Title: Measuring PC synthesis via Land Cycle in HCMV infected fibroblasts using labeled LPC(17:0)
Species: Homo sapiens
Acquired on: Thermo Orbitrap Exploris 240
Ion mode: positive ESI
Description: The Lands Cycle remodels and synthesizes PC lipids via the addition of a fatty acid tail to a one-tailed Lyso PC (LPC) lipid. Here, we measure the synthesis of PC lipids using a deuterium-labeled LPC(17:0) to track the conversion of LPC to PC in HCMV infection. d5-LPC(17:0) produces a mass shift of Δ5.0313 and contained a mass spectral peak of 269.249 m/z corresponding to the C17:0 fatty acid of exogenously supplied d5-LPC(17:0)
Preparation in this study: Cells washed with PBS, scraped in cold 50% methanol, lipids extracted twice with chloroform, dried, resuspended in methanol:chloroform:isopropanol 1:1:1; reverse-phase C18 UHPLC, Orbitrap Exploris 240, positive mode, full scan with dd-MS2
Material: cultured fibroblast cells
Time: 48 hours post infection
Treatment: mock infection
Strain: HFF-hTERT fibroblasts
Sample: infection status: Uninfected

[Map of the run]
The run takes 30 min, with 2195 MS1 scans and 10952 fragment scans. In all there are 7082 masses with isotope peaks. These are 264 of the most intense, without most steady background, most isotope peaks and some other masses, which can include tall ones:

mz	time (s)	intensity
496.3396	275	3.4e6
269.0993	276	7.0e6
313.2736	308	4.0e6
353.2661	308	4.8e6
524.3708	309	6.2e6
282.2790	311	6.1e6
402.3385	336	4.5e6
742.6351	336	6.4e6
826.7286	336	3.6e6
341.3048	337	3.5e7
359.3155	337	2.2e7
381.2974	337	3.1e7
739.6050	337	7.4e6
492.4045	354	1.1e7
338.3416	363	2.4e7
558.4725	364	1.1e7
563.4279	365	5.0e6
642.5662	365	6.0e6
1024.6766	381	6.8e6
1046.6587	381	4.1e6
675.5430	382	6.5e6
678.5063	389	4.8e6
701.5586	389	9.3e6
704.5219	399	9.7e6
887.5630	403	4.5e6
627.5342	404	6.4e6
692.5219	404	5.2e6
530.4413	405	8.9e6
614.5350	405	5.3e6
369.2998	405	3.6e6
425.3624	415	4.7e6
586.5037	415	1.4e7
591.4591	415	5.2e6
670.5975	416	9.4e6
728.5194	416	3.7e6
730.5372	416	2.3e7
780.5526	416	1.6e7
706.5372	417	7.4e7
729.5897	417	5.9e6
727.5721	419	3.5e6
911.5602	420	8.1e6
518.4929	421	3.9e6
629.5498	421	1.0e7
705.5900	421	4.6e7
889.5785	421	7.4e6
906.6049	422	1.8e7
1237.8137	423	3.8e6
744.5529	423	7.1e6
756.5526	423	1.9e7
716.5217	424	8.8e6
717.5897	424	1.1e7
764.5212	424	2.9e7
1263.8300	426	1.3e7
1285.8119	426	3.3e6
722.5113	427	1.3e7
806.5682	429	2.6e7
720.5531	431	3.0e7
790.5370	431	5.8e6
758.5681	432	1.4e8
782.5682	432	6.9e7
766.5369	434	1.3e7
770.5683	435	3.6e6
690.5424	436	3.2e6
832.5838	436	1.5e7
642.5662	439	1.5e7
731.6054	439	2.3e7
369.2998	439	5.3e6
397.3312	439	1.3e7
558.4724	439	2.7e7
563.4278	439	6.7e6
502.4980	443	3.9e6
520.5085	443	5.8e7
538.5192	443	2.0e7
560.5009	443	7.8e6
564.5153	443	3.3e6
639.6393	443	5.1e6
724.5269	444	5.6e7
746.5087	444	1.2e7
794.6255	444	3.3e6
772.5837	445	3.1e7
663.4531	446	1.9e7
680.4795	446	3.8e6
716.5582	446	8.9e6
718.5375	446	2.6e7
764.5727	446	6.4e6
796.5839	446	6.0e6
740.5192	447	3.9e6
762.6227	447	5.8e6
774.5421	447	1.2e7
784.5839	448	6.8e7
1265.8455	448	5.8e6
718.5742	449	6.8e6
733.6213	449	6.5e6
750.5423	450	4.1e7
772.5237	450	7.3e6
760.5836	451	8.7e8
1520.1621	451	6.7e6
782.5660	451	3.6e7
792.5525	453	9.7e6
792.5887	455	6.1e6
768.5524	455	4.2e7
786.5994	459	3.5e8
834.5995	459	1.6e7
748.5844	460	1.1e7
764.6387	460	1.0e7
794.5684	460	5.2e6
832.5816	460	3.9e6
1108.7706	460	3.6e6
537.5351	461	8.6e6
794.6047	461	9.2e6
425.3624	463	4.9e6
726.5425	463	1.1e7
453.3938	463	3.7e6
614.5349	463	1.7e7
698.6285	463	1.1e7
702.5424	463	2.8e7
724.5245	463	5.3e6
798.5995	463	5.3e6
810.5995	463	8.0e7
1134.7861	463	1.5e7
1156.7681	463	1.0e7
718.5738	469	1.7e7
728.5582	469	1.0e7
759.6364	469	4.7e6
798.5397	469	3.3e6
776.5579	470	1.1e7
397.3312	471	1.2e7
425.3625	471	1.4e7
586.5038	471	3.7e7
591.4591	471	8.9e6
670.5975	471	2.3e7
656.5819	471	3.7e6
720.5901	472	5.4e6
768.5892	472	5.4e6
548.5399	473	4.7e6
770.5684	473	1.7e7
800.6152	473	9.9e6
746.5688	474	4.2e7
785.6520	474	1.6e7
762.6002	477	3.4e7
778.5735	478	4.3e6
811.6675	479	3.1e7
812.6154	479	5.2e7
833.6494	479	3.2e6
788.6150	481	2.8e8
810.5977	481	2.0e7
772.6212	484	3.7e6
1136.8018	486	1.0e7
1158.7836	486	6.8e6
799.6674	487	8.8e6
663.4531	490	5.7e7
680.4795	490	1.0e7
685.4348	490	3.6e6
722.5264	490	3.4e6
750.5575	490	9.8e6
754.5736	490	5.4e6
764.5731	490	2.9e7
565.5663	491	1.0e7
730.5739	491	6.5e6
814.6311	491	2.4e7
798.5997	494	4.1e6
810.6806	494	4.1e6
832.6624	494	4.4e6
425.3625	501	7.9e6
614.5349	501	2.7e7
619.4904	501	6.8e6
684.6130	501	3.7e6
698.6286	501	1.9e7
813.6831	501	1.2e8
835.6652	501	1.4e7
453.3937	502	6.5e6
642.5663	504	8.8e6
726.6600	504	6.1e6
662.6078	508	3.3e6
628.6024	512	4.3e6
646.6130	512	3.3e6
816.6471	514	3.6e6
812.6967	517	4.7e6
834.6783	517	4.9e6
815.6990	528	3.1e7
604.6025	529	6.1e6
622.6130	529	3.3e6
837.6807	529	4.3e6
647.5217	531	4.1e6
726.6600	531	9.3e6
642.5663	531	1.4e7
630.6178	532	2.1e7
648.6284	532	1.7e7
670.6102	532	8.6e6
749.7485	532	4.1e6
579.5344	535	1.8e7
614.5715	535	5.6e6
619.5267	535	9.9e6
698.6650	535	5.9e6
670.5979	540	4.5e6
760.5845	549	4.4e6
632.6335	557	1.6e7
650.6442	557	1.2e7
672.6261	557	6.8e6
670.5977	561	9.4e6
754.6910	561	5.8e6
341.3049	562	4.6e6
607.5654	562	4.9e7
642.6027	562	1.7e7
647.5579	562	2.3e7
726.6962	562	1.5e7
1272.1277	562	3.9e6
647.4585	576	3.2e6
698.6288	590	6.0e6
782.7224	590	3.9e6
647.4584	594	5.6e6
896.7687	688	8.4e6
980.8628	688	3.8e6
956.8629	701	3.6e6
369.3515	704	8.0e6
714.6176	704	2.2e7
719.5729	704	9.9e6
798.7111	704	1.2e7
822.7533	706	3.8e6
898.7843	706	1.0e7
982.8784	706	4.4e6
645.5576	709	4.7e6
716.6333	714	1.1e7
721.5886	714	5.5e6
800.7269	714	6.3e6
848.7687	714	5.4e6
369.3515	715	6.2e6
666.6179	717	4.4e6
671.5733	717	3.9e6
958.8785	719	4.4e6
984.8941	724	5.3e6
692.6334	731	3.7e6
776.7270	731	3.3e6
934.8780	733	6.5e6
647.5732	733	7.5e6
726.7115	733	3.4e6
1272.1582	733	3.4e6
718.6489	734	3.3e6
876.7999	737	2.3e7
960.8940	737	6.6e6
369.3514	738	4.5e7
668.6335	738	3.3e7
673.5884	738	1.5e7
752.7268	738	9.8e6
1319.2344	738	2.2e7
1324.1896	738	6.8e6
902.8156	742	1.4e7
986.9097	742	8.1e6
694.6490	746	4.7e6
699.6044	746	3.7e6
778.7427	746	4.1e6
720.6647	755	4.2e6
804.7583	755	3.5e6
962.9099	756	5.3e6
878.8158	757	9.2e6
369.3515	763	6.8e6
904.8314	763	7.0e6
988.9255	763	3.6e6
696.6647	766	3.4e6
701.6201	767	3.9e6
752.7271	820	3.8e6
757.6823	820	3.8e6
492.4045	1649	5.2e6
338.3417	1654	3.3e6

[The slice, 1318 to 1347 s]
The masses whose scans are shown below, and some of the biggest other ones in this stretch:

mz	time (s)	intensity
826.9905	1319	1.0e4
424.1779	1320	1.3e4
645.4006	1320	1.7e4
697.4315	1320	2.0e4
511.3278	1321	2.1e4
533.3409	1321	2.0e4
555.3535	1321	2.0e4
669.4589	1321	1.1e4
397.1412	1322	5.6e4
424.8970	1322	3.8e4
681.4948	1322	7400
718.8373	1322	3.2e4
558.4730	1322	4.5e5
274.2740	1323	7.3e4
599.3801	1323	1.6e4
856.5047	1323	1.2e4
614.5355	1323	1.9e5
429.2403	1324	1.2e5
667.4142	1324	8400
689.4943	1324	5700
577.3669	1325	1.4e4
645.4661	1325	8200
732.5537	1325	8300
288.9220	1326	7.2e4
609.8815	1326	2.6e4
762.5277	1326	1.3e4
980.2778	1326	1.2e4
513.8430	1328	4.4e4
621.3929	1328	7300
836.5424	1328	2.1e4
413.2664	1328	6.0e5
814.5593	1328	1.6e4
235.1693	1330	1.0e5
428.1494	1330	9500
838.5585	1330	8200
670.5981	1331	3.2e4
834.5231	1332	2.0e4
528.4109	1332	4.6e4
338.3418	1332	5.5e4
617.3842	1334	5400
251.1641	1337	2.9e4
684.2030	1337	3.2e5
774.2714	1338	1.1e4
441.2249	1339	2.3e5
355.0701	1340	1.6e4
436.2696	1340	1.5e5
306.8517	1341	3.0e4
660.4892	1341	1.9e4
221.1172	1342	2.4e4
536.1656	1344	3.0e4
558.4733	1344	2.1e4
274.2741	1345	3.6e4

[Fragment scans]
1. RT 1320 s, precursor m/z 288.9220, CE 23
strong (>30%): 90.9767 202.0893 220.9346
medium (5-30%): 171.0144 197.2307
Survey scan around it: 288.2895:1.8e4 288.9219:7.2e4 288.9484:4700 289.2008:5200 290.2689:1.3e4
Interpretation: Reads as inorganic or metal-containing ion. This scan alone may not settle the call. Estimated probability 0.78.

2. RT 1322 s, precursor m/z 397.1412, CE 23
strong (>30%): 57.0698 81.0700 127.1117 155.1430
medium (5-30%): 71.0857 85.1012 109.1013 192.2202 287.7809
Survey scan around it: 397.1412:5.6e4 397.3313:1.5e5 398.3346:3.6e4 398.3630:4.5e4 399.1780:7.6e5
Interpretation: Tentative formulas, best first: C19H26O7P+ 0.52. The first would be C19H25O7P as [M+H]+. If C19H26O7P+: peaks explained: 155.1430 C10H19O+, 127.1117 C8H15O+, 109.1013 C8H13+, 85.1012 C6H13+, 81.0700 C6H9+, 71.0857 C5H11+, 57.0698 C4H9+. The spectrum may be mixed.

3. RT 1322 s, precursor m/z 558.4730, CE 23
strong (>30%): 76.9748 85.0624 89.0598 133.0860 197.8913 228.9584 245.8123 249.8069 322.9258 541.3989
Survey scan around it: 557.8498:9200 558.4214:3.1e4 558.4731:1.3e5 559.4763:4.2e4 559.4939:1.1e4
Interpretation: Tentative composition C32H64NO6+. This scan alone may not settle the call. Much of the strong signal is not assigned to this ion.

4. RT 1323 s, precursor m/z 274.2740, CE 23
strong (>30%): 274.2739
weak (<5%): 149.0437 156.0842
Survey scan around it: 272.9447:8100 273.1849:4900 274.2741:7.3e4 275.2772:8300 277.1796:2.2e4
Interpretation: Tentative composition C16H36NO2+. This scan alone may not settle the call.

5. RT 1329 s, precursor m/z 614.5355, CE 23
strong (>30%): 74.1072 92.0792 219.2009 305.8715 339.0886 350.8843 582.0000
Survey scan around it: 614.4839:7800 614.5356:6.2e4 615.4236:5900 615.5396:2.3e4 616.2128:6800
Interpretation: Tentative composition C36H72NO6+. This scan alone may not settle the call. Much of the strong signal is not assigned to this ion.

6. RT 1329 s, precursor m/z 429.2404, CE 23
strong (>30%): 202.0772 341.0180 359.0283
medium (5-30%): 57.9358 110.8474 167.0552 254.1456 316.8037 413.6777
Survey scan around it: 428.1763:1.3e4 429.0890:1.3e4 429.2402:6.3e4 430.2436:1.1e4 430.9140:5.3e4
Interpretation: Reads as siloxane background ion. Estimated probability 0.95.

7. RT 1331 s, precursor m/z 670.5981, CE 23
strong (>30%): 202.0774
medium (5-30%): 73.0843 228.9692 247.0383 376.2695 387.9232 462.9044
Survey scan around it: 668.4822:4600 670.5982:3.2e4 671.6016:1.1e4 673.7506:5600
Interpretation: Tentative composition C40H80NO6+. This scan alone may not settle the call.

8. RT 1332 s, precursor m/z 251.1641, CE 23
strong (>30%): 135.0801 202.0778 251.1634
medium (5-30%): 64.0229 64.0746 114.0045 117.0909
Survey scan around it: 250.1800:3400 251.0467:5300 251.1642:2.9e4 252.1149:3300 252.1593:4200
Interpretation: Tentative composition C15H23O3+.

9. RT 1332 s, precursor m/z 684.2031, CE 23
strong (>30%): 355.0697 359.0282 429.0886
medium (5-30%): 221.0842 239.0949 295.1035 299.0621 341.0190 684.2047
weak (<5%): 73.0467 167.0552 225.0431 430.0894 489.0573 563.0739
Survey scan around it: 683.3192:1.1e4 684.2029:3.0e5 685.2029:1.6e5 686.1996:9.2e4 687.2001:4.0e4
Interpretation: Reads as siloxane background ion. Estimated probability 0.95.

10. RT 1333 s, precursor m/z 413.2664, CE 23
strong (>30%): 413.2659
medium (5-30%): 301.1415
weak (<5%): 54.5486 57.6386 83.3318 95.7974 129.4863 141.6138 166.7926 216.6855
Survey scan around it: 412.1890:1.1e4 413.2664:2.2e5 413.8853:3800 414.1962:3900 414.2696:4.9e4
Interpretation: Ion formula C24H38NaO4+; adduct and structure open. This scan alone may not settle the call.

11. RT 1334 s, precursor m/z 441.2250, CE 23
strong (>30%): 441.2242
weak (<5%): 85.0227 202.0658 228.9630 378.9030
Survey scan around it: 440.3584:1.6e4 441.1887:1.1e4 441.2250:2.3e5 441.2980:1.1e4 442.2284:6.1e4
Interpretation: Tentative composition C24H34NaO6+. This scan alone may not settle the call.

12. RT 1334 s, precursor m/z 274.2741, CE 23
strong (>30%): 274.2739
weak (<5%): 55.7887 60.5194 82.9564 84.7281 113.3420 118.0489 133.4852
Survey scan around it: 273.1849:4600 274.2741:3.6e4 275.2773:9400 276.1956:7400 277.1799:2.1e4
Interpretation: Tentative composition C16H36NO2+. This scan alone may not settle the call.

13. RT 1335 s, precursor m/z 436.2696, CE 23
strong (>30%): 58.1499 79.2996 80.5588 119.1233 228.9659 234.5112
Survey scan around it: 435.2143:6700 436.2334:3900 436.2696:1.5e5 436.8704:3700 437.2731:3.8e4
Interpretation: Tentative composition C24H38NO6+. Another ion of the same compound would help confirm this. Much of the strong signal is not assigned to this ion.

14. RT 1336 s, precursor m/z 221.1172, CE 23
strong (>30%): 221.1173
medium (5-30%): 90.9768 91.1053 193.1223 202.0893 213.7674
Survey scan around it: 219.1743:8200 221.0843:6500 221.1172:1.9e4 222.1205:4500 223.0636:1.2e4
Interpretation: Tentative composition C13H17O3+. May be an in-source fragment.

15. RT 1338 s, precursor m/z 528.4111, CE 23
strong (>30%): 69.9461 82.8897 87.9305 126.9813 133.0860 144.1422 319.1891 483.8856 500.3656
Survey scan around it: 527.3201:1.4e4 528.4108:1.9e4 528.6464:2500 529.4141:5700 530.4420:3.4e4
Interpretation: Ion formula C26H58NO9+; adduct and structure open. This scan alone may not settle the call. Much of the strong signal is not assigned to this ion.

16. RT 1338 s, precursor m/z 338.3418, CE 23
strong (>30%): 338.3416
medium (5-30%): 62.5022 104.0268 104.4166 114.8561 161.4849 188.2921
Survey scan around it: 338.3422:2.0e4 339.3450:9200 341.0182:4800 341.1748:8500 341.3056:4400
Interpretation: Tentative composition C22H44NO+. This scan alone may not settle the call.

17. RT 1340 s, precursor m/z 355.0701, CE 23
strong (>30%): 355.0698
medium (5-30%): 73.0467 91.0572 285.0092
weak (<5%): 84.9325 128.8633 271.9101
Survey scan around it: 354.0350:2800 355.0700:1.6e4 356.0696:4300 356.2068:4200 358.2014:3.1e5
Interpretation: Reads as siloxane background ion. Estimated probability 0.95.

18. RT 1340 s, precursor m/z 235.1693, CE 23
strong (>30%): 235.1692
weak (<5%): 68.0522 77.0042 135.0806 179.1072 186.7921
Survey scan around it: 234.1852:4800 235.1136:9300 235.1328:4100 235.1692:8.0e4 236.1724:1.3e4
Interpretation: Ion formula C15H23O2+; adduct and structure open.

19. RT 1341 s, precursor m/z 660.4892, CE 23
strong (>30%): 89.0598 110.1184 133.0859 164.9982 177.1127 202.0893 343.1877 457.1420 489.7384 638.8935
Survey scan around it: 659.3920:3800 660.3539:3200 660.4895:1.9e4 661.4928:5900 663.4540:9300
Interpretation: Tentative composition C32H70NO12+. Much of the strong signal is not assigned to this ion.

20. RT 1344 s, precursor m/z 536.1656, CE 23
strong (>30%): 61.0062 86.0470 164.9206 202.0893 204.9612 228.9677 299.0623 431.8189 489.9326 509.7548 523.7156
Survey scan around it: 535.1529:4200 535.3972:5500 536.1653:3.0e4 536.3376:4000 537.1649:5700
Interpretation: Reads as siloxane background ion. This scan alone may not settle the call. Estimated probability 0.93.

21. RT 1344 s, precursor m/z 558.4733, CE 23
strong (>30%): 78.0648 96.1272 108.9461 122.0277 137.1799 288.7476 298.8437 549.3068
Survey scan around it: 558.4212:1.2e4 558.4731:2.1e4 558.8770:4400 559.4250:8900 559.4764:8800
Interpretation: Tentative composition C32H64NO6+. This scan alone may not settle the call. Much of the strong signal is not assigned to this ion.

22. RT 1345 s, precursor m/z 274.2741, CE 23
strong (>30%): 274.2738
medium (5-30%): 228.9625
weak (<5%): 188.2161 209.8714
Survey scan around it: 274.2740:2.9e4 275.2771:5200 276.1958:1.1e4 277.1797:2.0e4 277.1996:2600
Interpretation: Tentative composition C16H36NO2+.

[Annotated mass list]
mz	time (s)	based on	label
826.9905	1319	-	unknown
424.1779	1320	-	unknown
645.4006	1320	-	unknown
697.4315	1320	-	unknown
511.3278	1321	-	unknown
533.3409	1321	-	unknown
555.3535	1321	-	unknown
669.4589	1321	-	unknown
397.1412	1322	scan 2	unknown
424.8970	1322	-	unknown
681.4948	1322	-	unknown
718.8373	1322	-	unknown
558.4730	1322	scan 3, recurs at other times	tentatively C32H64NO6+ (the spectrum may be mixed) (perhaps background, or a peak's tail)
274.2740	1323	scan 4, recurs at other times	tentatively C16H36NO2+ (perhaps background, or a peak's tail)
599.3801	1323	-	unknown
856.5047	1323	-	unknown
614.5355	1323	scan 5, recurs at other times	tentatively C36H72NO6+ (the spectrum may be mixed) (perhaps background, or a peak's tail)
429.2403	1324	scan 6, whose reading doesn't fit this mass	unknown
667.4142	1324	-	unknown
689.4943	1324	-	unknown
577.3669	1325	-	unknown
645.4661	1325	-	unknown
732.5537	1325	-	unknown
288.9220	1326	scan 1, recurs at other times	probably an inorganic or metal-containing ion (perhaps background, or a peak's tail)
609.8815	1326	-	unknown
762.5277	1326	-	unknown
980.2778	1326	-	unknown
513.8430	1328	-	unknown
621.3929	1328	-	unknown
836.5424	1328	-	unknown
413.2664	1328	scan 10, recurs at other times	probably C24H38NaO4+ (perhaps background, or a peak's tail)
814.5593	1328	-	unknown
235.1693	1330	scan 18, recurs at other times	probably C15H23O2+ (perhaps background, or a peak's tail)
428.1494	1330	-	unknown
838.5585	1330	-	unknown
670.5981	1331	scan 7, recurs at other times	tentatively C40H80NO6+ (perhaps background, or a peak's tail)
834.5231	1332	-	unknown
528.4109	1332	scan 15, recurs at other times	probably C26H58NO9+ (the spectrum may be mixed) (perhaps background, or a peak's tail)
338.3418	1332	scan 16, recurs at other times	tentatively C22H44NO+ (perhaps background, or a peak's tail)
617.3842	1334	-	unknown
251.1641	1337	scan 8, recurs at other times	tentatively C15H23O3+ (perhaps background, or a peak's tail)
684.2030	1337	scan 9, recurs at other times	probably a siloxane background ion (perhaps background, or a peak's tail)
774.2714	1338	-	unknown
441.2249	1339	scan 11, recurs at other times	tentatively C24H34NaO6+ (perhaps background, or a peak's tail)
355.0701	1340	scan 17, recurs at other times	probably a siloxane background ion (perhaps background, or a peak's tail)
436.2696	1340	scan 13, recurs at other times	tentatively C24H38NO6+ (the spectrum may be mixed) (perhaps background, or a peak's tail)
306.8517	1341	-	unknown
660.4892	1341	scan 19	tentatively C32H70NO12+ (the spectrum may be mixed)
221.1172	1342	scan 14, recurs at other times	tentatively C13H17O3+ (perhaps background, or a peak's tail)
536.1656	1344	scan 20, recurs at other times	probably a siloxane background ion (perhaps background, or a peak's tail)
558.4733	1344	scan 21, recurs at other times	tentatively C32H64NO6+ (the spectrum may be mixed) (perhaps background, or a peak's tail)
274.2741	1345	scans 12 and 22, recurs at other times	tentatively C16H36NO2+ (perhaps background, or a peak's tail)